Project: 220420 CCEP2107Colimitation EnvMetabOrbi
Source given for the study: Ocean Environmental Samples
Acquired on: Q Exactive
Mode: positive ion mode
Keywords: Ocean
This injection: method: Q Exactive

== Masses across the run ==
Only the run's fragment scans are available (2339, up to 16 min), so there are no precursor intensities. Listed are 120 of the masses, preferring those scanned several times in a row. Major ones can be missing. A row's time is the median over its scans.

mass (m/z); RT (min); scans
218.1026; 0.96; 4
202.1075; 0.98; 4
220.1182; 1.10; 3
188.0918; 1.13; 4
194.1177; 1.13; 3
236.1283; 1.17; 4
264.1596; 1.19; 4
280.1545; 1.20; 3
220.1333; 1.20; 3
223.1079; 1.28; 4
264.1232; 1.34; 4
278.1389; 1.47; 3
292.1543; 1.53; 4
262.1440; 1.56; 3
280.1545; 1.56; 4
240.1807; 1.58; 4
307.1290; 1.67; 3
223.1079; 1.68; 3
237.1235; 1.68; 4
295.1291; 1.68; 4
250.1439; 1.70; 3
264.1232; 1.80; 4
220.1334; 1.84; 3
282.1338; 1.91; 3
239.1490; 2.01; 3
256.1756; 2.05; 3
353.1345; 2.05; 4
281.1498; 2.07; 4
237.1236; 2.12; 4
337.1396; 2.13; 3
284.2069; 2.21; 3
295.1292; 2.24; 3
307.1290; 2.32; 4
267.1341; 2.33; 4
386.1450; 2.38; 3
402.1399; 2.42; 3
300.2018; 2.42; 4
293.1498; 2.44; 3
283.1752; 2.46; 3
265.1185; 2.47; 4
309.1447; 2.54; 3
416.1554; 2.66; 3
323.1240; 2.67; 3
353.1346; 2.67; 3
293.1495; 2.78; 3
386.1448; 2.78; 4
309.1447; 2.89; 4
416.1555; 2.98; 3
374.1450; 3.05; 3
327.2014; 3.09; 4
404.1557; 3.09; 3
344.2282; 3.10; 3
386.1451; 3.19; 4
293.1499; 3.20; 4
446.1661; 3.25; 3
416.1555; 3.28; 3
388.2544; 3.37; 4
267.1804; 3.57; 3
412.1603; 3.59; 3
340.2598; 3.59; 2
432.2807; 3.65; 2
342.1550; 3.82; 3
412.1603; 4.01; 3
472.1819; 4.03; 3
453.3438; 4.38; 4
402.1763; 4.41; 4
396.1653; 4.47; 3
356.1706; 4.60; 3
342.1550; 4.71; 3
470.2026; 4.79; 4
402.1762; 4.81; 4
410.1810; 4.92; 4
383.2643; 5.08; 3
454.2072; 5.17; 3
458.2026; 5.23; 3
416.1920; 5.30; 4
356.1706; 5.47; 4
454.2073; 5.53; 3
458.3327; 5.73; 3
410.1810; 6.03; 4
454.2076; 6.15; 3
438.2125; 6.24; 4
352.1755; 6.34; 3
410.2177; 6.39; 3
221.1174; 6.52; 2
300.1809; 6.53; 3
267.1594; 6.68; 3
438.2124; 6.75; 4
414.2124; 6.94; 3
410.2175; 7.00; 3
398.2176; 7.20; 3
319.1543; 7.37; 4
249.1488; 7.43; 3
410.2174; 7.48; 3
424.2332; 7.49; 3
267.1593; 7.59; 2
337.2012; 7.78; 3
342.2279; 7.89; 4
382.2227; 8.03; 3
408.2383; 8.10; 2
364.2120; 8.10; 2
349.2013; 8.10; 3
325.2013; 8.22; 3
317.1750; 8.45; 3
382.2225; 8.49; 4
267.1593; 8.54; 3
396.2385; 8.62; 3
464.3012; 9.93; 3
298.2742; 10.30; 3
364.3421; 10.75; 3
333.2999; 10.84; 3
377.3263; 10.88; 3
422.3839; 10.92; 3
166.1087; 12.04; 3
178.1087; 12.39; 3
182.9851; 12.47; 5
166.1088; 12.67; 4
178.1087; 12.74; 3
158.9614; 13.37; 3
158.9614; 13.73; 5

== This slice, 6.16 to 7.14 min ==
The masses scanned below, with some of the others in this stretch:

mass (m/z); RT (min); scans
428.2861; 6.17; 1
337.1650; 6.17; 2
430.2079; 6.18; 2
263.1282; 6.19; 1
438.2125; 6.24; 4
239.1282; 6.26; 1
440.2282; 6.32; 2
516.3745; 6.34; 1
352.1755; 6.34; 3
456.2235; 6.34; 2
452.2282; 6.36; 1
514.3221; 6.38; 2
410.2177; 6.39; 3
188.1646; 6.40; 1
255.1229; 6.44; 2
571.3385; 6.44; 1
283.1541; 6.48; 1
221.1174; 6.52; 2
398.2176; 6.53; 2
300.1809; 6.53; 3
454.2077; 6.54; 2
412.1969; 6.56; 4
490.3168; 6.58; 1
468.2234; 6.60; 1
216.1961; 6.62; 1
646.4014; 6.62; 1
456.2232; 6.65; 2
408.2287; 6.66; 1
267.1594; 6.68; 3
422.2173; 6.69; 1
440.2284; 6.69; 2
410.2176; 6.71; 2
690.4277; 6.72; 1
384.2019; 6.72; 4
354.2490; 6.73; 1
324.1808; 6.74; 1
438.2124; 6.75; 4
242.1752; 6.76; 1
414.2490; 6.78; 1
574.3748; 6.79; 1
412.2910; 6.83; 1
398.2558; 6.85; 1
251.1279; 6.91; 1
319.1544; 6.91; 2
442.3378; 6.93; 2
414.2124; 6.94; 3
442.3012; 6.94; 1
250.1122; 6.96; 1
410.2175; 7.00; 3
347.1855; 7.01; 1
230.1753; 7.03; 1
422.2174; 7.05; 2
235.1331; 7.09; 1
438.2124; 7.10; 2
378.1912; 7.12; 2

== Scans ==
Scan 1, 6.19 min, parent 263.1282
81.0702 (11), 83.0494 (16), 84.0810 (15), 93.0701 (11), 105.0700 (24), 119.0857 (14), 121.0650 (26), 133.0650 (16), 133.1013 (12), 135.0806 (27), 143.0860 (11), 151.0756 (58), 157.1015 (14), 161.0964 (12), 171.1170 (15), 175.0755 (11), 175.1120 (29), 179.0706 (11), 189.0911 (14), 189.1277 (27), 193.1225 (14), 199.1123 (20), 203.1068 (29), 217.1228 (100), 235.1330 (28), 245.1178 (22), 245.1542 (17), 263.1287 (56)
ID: Neutral losses: CO to 235.1330, CH2O2 to 217.1228, C2H4O2 to 203.1068, C2H2O3 to 189.1277. By mass alone: 171.1170 C13H15+, 157.1015 C12H13+, 151.0756 C9H11O2+, 143.0860 C11H11+, 135.0806 C9H11O+, 133.1013 C10H13+, 121.0650 C8H9O+, 119.0857 C9H11+, 105.0700 C8H9+, 93.0701 C7H9+, 84.0810 C5H10N+, 83.0494 C5H7O+, 81.0702 C6H9+. Commonly read as 84.0810 (lysine or pipecolate immonium), though other structures fit.

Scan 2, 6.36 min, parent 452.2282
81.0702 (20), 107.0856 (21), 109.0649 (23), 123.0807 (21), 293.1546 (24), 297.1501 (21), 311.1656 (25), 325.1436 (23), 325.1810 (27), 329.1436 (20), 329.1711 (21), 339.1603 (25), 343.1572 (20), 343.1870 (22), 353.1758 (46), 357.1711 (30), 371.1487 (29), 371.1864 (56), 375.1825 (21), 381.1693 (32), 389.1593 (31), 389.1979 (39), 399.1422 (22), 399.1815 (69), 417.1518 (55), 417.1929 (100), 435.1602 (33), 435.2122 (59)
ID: Likely formula C23H30O8 ([M+NH4]+, ion C23H34NO8+).
Peak assignments: 81.0702 C6H9+ | 107.0856 C8H11+ | 109.0649 C7H9O+ | 123.0807 C8H11O+ | 293.1546 C20H21O2+ | 325.1436 C20H21O4+ | 325.1810 C21H25O3+ | 339.1603 C21H23O4+ | 353.1758 C22H25O4+ | 357.1711 C21H25O5+ | 371.1487 C21H23O6+ | 371.1864 C22H27O5+ | 381.1693 C23H25O5+ | 389.1593 C21H25O7+ | 399.1815 C23H27O6+

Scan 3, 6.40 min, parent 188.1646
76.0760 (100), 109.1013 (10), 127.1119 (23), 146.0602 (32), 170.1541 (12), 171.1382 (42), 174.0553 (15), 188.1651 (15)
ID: [M+H]+ of C10H21NO2; a weak lead is NAE 8:0, CCCCCCCC(=O)NCCO or something close to it.
Possible structures for C10H21NO2 [M+H]+ (probability): NAE 8:0, CCCCCCCC(=O)NCCO 38% | N-(3-hydroxypropyl)heptanamide, CCCCCCC(=O)NCCCO (in silico) 4% | other 58%
Peak assignments: 76.0760 C3H10NO+ | 109.1013 C8H13+ | 127.1119 C8H15O+ | 170.1541 C10H20NO+ | 171.1382 C10H19O2+ | 188.1651 C10H22NO2+ precursor

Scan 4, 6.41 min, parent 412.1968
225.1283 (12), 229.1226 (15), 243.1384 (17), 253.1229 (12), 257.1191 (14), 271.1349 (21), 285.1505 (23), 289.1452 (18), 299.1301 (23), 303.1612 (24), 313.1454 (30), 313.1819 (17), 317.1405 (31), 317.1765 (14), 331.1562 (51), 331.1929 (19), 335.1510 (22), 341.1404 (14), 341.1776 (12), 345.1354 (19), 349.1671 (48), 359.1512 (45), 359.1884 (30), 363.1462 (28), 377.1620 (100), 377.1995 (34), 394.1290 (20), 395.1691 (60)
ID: Composition C20H30NO8+; not identified further. This scan alone may not settle the call.

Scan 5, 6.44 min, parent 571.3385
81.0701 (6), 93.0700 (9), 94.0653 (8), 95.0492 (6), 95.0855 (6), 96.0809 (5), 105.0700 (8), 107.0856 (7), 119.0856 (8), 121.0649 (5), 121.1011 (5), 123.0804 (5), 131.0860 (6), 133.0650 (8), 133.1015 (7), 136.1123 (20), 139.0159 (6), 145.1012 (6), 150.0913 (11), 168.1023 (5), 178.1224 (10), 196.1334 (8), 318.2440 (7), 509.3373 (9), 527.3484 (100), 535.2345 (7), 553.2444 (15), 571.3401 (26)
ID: Likely formula C32H46N2O7 ([M+H]+, ion C32H47N2O7+). This scan alone may not settle the call.
Peak assignments: 81.0701 C6H9+ | 93.0700 C7H9+ | 94.0653 C6H8N+ | 95.0492 C6H7O+ | 95.0855 C7H11+ | 96.0809 C6H10N+ | 105.0700 C8H9+ | 107.0856 C8H11+ | 119.0856 C9H11+ | 121.0649 C8H9O+ | 121.1011 C9H13+ | 123.0804 C8H11O+ | 131.0860 C10H11+ | 133.0650 C9H9O+ | 133.1015 C10H13+ | 136.1123 C9H14N+ | 145.1012 C11H13+ | 150.0913 C9H12NO+ | 168.1023 C9H14NO2+ | 178.1224 C11H16NO+ | 196.1334 C11H18NO2+ | 318.2440 C20H32NO2+ | 509.3373 C31H45N2O4+ | 527.3484 C31H47N2O5+ | 571.3401 C32H47N2O7+ precursor

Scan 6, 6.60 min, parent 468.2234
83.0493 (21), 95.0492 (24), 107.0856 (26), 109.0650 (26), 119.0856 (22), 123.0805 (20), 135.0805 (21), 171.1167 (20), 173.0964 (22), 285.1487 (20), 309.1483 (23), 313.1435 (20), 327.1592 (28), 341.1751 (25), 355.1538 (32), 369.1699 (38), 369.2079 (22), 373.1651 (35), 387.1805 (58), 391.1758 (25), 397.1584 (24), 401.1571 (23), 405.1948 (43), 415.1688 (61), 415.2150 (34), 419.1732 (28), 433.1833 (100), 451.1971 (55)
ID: Likely formula C23H30O9 ([M+NH4]+, ion C23H34NO9+).
Peak assignments: 83.0493 C5H7O+ | 95.0492 C6H7O+ | 107.0856 C8H11+ | 109.0650 C7H9O+ | 119.0856 C9H11+ | 123.0805 C8H11O+ | 135.0805 C9H11O+ | 171.1167 C13H15+ | 173.0964 C12H13O+ | 285.1487 C18H21O3+ | 309.1483 C20H21O3+ | 327.1592 C20H23O4+ | 341.1751 C21H25O4+ | 355.1538 C21H23O5+ | 369.1699 C22H25O5+ | 373.1651 C21H25O6+ | 387.1805 C22H27O6+ | 391.1758 C21H27O7+ | 451.1971 C23H31O9+

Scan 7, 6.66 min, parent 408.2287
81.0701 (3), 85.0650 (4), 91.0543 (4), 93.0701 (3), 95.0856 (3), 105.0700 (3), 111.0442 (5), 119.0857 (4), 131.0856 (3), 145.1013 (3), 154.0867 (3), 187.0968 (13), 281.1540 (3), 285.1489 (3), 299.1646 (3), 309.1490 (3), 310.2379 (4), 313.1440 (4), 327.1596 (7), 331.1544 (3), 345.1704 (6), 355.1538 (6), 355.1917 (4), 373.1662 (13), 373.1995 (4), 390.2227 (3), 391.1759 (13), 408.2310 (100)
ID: By mass alone: 154.0867 C8H12NO2+, 145.1013 C11H13+, 131.0856 C10H11+, 119.0857 C9H11+, 111.0442 C6H7O2+, 105.0700 C8H9+, 95.0856 C7H11+, 93.0701 C7H9+, 91.0543 C7H7+, 85.0650 C5H9O+, 81.0701 C6H9+. Commonly read as 91.0543 (benzyl or tropylium), though other structures fit.

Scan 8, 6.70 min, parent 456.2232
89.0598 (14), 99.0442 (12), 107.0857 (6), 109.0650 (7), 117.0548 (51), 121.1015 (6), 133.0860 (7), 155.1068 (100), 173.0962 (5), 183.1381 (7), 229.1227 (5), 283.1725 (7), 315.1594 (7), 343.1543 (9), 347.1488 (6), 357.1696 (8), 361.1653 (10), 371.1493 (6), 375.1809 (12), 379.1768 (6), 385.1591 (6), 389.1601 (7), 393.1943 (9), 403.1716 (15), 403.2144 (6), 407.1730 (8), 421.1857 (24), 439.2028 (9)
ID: Likely formula C22H30O9 ([M+NH4]+, ion C22H34NO9+).
Peak assignments: 89.0598 C4H9O2+ | 99.0442 C5H7O2+ | 107.0857 C8H11+ | 109.0650 C7H9O+ | 117.0548 C5H9O3+ | 121.1015 C9H13+ | 133.0860 C6H13O3+ | 155.1068 C9H15O2+ | 173.0962 C12H13O+ | 183.1381 C11H19O2+ | 229.1227 C15H17O2+ | 315.1594 C19H23O4+ | 343.1543 C20H23O5+ | 347.1488 C19H23O6+ | 357.1696 C21H25O5+ | 361.1653 C20H25O6+ | 371.1493 C21H23O6+ | 375.1809 C21H27O6+ | 389.1601 C21H25O7+ | 421.1857 C22H29O8+

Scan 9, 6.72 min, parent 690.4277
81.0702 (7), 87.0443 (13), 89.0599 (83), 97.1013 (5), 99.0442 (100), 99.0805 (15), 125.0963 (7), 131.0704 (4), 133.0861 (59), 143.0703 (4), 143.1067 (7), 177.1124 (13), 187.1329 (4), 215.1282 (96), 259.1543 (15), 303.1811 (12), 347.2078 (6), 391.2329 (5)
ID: Likely formula C31H60O15 ([M+NH4]+, ion C31H64NO15+).
Possible structures for C31H60O15 [M+NH4]+ (probability): C#CCOCCOCCOCCOCCOCCOCCOCCOCCOCCOCCOCCOCCOCCOCCO 18% | C=CC(=O)OCCOCCOCCOCCOCCOCCOCCOCCOCCOCCOCCOCCOCCOCC 6% | other 76%
Peak assignments: 81.0702 C6H9+ | 87.0443 C4H7O2+ | 89.0599 C4H9O2+ | 97.1013 C7H13+ | 99.0442 C5H7O2+ | 99.0805 C6H11O+ | 125.0963 C8H13O+ | 131.0704 C6H11O3+ | 133.0861 C6H13O3+ | 143.0703 C7H11O3+ | 143.1067 C8H15O2+ | 177.1124 C8H17O4+ | 187.1329 C10H19O3+ | 215.1282 C11H19O4+ | 259.1543 C13H23O5+ | 303.1811 C15H27O6+ | 347.2078 C17H31O7+

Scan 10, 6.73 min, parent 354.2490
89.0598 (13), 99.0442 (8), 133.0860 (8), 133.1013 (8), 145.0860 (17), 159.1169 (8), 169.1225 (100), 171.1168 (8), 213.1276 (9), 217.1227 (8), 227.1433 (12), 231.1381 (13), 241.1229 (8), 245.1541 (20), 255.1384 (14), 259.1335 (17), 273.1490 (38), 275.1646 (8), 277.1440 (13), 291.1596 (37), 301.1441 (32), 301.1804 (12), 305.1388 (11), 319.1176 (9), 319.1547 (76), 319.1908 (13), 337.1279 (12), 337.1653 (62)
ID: Likely formula C16H32O7 ([M+NH4]+, ion C16H36NO7+). Much of the strong signal is not assigned to this ion.

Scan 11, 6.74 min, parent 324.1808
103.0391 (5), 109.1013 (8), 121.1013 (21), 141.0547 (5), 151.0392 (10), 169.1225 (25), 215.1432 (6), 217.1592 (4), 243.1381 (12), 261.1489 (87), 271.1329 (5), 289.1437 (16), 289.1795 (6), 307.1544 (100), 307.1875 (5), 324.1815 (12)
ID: Composition C17H26NO5+; not identified further.
Peak assignments: 103.0391 C4H7O3+ | 109.1013 C8H13+ | 121.1013 C9H13+ | 141.0547 C7H9O3+ | 151.0392 C8H7O3+ | 169.1225 C10H17O2+ | 215.1432 C15H19O+ | 217.1592 C15H21O+ | 243.1381 C16H19O2+ | 261.1489 C16H21O3+ | 271.1329 C17H19O3+ | 289.1437 C17H21O4+ | 307.1544 C17H23O5+ | 324.1815 C17H26NO5+ precursor

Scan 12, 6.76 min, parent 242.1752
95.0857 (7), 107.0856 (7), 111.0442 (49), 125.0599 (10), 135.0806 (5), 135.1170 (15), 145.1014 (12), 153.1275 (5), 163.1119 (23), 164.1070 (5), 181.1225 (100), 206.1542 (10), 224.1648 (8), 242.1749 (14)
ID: Composition C13H24NO3+; not identified further.
Peak assignments: 95.0857 C7H11+ | 107.0856 C8H11+ | 111.0442 C6H7O2+ | 125.0599 C7H9O2+ | 135.1170 C10H15+ | 145.1014 C11H13+ | 153.1275 C10H17O+ | 163.1119 C11H15O+ | 164.1070 C10H14NO+ | 181.1225 C11H17O2+ | 206.1542 C13H20NO+ | 224.1648 C13H22NO2+ | 242.1749 C13H24NO3+ precursor

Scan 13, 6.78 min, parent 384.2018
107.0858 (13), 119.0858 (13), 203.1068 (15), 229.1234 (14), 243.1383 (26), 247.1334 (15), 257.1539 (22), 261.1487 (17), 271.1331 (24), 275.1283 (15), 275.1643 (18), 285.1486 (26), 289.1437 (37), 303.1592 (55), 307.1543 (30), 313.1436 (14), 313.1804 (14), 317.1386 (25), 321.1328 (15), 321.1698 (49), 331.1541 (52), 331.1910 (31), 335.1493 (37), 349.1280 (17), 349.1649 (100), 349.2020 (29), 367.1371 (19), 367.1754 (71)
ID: Likely formula C19H26O7 ([M+NH4]+, ion C19H30NO7+).
Peak assignments: 107.0858 C8H11+ | 119.0858 C9H11+ | 203.1068 C13H15O2+ | 243.1383 C16H19O2+ | 247.1334 C15H19O3+ | 257.1539 C17H21O2+ | 261.1487 C16H21O3+ | 271.1331 C17H19O3+ | 275.1283 C16H19O4+ | 275.1643 C17H23O3+ | 285.1486 C18H21O3+ | 289.1437 C17H21O4+ | 303.1592 C18H23O4+ | 307.1543 C17H23O5+ | 313.1436 C19H21O4+ | 317.1386 C18H21O5+ | 321.1328 C17H21O6+ | 321.1698 C18H25O5+ | 331.1541 C19H23O5+ | 335.1493 C18H23O6+ | 349.1649 C19H25O6+ | 367.1754 C19H27O7+

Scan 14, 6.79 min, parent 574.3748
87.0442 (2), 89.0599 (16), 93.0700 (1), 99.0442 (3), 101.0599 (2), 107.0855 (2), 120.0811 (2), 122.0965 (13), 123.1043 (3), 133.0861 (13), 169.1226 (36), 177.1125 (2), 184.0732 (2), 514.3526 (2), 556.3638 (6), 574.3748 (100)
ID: Tentative composition C33H52NO7+. This scan alone may not settle the call.
Peak assignments: 87.0442 C4H7O2+ | 93.0700 C7H9+ | 99.0442 C5H7O2+ | 101.0599 C5H9O2+ | 107.0855 C8H11+ | 120.0811 C8H10N+ | 122.0965 C8H12N+ | 169.1226 C10H17O2+ | 514.3526 C31H48NO5+ | 556.3638 C33H50NO6+ | 574.3748 C33H52NO7+ precursor

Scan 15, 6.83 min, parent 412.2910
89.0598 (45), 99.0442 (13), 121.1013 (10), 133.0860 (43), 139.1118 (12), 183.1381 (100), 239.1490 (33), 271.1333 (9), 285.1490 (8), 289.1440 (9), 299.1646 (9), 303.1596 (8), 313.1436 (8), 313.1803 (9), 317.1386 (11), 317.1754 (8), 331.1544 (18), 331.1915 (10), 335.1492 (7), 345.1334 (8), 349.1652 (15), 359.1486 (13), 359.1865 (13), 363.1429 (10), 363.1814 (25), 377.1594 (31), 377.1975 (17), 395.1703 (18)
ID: Likely formula C19H38O8 ([M+NH4]+, ion C19H42NO8+). This scan alone may not settle the call.
Peak assignments: 89.0598 C4H9O2+ | 99.0442 C5H7O2+ | 121.1013 C9H13+ | 133.0860 C6H13O3+ | 139.1118 C9H15O+ | 183.1381 C11H19O2+ | 239.1490 C10H23O6+

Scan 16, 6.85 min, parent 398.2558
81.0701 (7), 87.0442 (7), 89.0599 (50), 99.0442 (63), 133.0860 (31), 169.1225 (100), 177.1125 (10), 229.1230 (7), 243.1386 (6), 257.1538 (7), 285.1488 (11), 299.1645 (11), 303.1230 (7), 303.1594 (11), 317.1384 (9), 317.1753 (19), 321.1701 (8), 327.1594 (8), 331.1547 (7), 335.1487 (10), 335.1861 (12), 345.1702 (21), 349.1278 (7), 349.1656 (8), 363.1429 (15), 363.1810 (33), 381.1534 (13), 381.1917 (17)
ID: By mass alone: 169.1225 C10H17O2+, 133.0860 C6H13O3+, 99.0442 C5H7O2+, 89.0599 C4H9O2+, 87.0442 C4H7O2+, 81.0701 C6H9+. Commonly read as 133.0860 (polyethylene glycol unit), 89.0599 (polyethylene glycol unit), though other structures fit.

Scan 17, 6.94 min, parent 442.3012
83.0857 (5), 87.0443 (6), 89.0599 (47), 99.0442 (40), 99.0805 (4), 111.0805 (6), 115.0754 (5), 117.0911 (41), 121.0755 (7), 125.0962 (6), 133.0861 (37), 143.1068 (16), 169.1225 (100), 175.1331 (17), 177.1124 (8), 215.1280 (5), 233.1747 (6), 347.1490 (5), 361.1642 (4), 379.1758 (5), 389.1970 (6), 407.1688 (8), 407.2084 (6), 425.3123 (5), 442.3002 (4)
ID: Likely formula C20H40O9 ([M+NH4]+, ion C20H44NO9+).
Peak assignments: 83.0857 C6H11+ | 87.0443 C4H7O2+ | 89.0599 C4H9O2+ | 99.0442 C5H7O2+ | 99.0805 C6H11O+ | 111.0805 C7H11O+ | 115.0754 C6H11O2+ | 117.0911 C6H13O2+ | 125.0962 C8H13O+ | 133.0861 C6H13O3+ | 143.1068 C8H15O2+ | 169.1225 C10H17O2+ | 175.1331 C9H19O3+ | 177.1124 C8H17O4+ | 215.1280 C11H19O4+ | 233.1747 C12H25O4+ | 442.3002 C20H44NO9+ precursor

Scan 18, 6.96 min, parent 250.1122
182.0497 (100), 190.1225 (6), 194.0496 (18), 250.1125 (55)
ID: Likely N-(3-methylbut-2-enyl)-2-methylsulfanyl-7H-purin-6-amine, CSc1nc(NCC=C(C)C)c2[nH]cnc2n1 (C11H15N5S, [M+H]+).
Possible structures for C11H15N5S [M+H]+ (probability): N-(3-methylbut-2-enyl)-2-methylsulfanyl-7H-purin-6-amine, CSc1nc(NCC=C(C)C)c2[nH]cnc2n1 76% | other 24%
Peak assignments: 182.0497 C6H8N5S+ (*Nc1nc(SC)nc2nc[nH]c12) | 194.0496 C7H8N5S+ (*CNc1nc(SC)nc2nc[nH]c12) | 250.1125 C11H16N5S+ precursor

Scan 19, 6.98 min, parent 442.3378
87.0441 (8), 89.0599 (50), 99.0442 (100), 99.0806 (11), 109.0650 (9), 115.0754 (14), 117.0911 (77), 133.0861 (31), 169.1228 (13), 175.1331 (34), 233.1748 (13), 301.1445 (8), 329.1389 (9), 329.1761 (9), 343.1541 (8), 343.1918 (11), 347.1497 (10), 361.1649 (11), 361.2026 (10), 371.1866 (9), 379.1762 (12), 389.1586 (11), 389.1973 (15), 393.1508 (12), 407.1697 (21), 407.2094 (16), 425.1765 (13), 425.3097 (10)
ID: [M+NH4]+ of C21H44O8; a weak lead is PPG (7), CC(O)COC(C)COC(C)COC(C)COC(C)COC(C)COC(C)CO or something close to it.
Possible structures for C21H44O8 [M+NH4]+ (probability): PPG (7), CC(O)COC(C)COC(C)COC(C)COC(C)COC(C)COC(C)CO 8% | OCCCOCCCOCCCOCCCOCCCOCCCOCCCO 3% | other 89%
Peak assignments: 87.0441 C4H7O2+ | 89.0599 C4H9O2+ | 99.0442 C5H7O2+ | 99.0806 C6H11O+ | 109.0650 C7H9O+ | 115.0754 C6H11O2+ | 117.0911 C6H13O2+ | 133.0861 C6H13O3+ | 169.1228 C10H17O2+ | 175.1331 C9H19O3+ | 233.1748 C12H25O4+

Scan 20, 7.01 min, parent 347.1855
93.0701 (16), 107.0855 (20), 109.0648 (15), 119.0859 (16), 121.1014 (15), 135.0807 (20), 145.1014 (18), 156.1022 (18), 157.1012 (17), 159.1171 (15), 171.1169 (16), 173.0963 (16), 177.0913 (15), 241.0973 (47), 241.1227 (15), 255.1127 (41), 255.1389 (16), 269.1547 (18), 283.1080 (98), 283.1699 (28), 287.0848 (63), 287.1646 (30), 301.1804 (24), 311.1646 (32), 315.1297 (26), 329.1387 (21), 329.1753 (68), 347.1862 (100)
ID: Composition C20H27O5+; not identified further.
Peak assignments: 93.0701 C7H9+ | 107.0855 C8H11+ | 109.0648 C7H9O+ | 119.0859 C9H11+ | 121.1014 C9H13+ | 135.0807 C9H11O+ | 145.1014 C11H13+ | 157.1012 C12H13+ | 159.1171 C12H15+ | 171.1169 C13H15+ | 173.0963 C12H13O+ | 177.0913 C11H13O2+ | 241.1227 C16H17O2+ | 255.1389 C17H19O2+ | 269.1547 C18H21O2+ | 283.1699 C19H23O2+ | 287.1646 C18H23O3+ | 301.1804 C19H25O3+ | 311.1646 C20H23O3+ | 329.1753 C20H25O4+ | 347.1862 C20H27O5+ precursor

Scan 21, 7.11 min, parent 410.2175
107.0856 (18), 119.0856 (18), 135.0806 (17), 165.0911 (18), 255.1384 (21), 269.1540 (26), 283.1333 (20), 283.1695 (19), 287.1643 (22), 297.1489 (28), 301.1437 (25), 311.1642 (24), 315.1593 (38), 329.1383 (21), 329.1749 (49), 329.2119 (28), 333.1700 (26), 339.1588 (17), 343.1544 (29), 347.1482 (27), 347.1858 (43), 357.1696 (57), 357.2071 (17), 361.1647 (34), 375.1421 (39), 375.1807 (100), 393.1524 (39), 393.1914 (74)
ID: Likely formula C21H28O7 ([M+NH4]+, ion C21H32NO7+).
Peak assignments: 107.0856 C8H11+ | 119.0856 C9H11+ | 135.0806 C9H11O+ | 165.0911 C10H13O2+ | 269.1540 C18H21O2+ | 283.1333 C18H19O3+ | 283.1695 C19H23O2+ | 287.1643 C18H23O3+ | 297.1489 C19H21O3+ | 301.1437 C18H21O4+ | 311.1642 C20H23O3+ | 315.1593 C19H23O4+ | 329.1383 C19H21O5+ | 329.1749 C20H25O4+ | 333.1700 C19H25O5+ | 339.1588 C21H23O4+ | 343.1544 C20H23O5+ | 347.1482 C19H23O6+ | 347.1858 C20H27O5+ | 357.1696 C21H25O5+ | 361.1647 C20H25O6+ | 375.1807 C21H27O6+ | 393.1914 C21H29O7+

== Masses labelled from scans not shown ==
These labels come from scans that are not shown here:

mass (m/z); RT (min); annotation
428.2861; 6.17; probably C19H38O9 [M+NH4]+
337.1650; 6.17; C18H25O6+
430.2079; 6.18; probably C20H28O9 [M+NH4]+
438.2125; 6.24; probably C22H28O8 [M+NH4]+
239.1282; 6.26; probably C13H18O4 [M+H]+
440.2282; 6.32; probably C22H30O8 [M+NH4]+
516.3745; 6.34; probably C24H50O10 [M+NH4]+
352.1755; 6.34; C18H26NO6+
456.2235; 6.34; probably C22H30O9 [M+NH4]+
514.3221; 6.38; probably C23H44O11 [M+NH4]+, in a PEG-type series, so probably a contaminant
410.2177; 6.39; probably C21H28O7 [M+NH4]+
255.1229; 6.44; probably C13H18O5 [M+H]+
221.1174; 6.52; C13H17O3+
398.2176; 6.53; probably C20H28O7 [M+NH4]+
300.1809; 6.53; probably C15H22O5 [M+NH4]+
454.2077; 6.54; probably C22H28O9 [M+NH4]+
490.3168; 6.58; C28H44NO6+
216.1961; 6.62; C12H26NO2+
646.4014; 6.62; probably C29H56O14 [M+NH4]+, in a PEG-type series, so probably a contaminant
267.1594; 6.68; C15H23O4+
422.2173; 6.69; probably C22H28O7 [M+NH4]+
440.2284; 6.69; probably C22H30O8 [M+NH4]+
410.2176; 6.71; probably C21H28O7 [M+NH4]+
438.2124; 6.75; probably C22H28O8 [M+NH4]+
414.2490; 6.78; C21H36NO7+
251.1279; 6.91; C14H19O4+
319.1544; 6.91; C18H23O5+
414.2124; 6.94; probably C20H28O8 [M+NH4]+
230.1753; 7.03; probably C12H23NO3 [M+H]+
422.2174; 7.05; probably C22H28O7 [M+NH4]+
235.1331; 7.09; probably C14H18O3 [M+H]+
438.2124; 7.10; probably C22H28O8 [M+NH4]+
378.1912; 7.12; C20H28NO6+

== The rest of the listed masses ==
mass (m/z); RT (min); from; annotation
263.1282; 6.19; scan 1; not assigned
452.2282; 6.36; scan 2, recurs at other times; probably C23H30O8 [M+NH4]+ (perhaps background, or a peak's tail)
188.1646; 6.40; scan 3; tentatively NAE 8:0 or an isomer, C10H21NO2 [M+H]+
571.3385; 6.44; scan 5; probably C32H46N2O7 [M+H]+
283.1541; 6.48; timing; probably [M+H]+ of the molecule that gives 300.1809 (C15H22O5)
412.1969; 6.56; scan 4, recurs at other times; probably C20H30NO8+ (perhaps background, or a peak's tail)
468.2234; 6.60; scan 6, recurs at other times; probably C23H30O9 [M+NH4]+ (perhaps background, or a peak's tail)
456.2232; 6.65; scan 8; probably C22H30O9 [M+NH4]+
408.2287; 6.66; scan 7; not assigned
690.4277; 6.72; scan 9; probably C31H60O15 [M+NH4]+, in a PEG-type series, so probably a contaminant
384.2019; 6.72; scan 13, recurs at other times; probably C19H26O7 [M+NH4]+ (perhaps background, or a peak's tail)
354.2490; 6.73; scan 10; probably C16H32O7 [M+NH4]+ (the spectrum may be mixed)
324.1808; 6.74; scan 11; C17H26NO5+
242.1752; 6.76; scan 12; C13H24NO3+
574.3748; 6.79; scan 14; tentatively C33H52NO7+
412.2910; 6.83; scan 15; probably C19H38O8 [M+NH4]+
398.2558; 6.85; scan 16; not assigned
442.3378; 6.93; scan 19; tentatively PPG (7) or an isomer, C21H44O8 [M+NH4]+, usually a lab contaminant
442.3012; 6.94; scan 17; probably C20H40O9 [M+NH4]+
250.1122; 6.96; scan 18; likely N-(3-methylbut-2-enyl)-2-methylsulfanyl-7H-purin-6-amine, C11H15N5S [M+H]+
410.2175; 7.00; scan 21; probably C21H28O7 [M+NH4]+
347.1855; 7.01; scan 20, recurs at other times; C20H27O5+ (perhaps background, or a peak's tail)

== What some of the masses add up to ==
- At 6.53 min, 2 masses probably come from one molecule, C15H22O5: 300.1809 [M+NH4]+ and 283.1541 [M+H]+.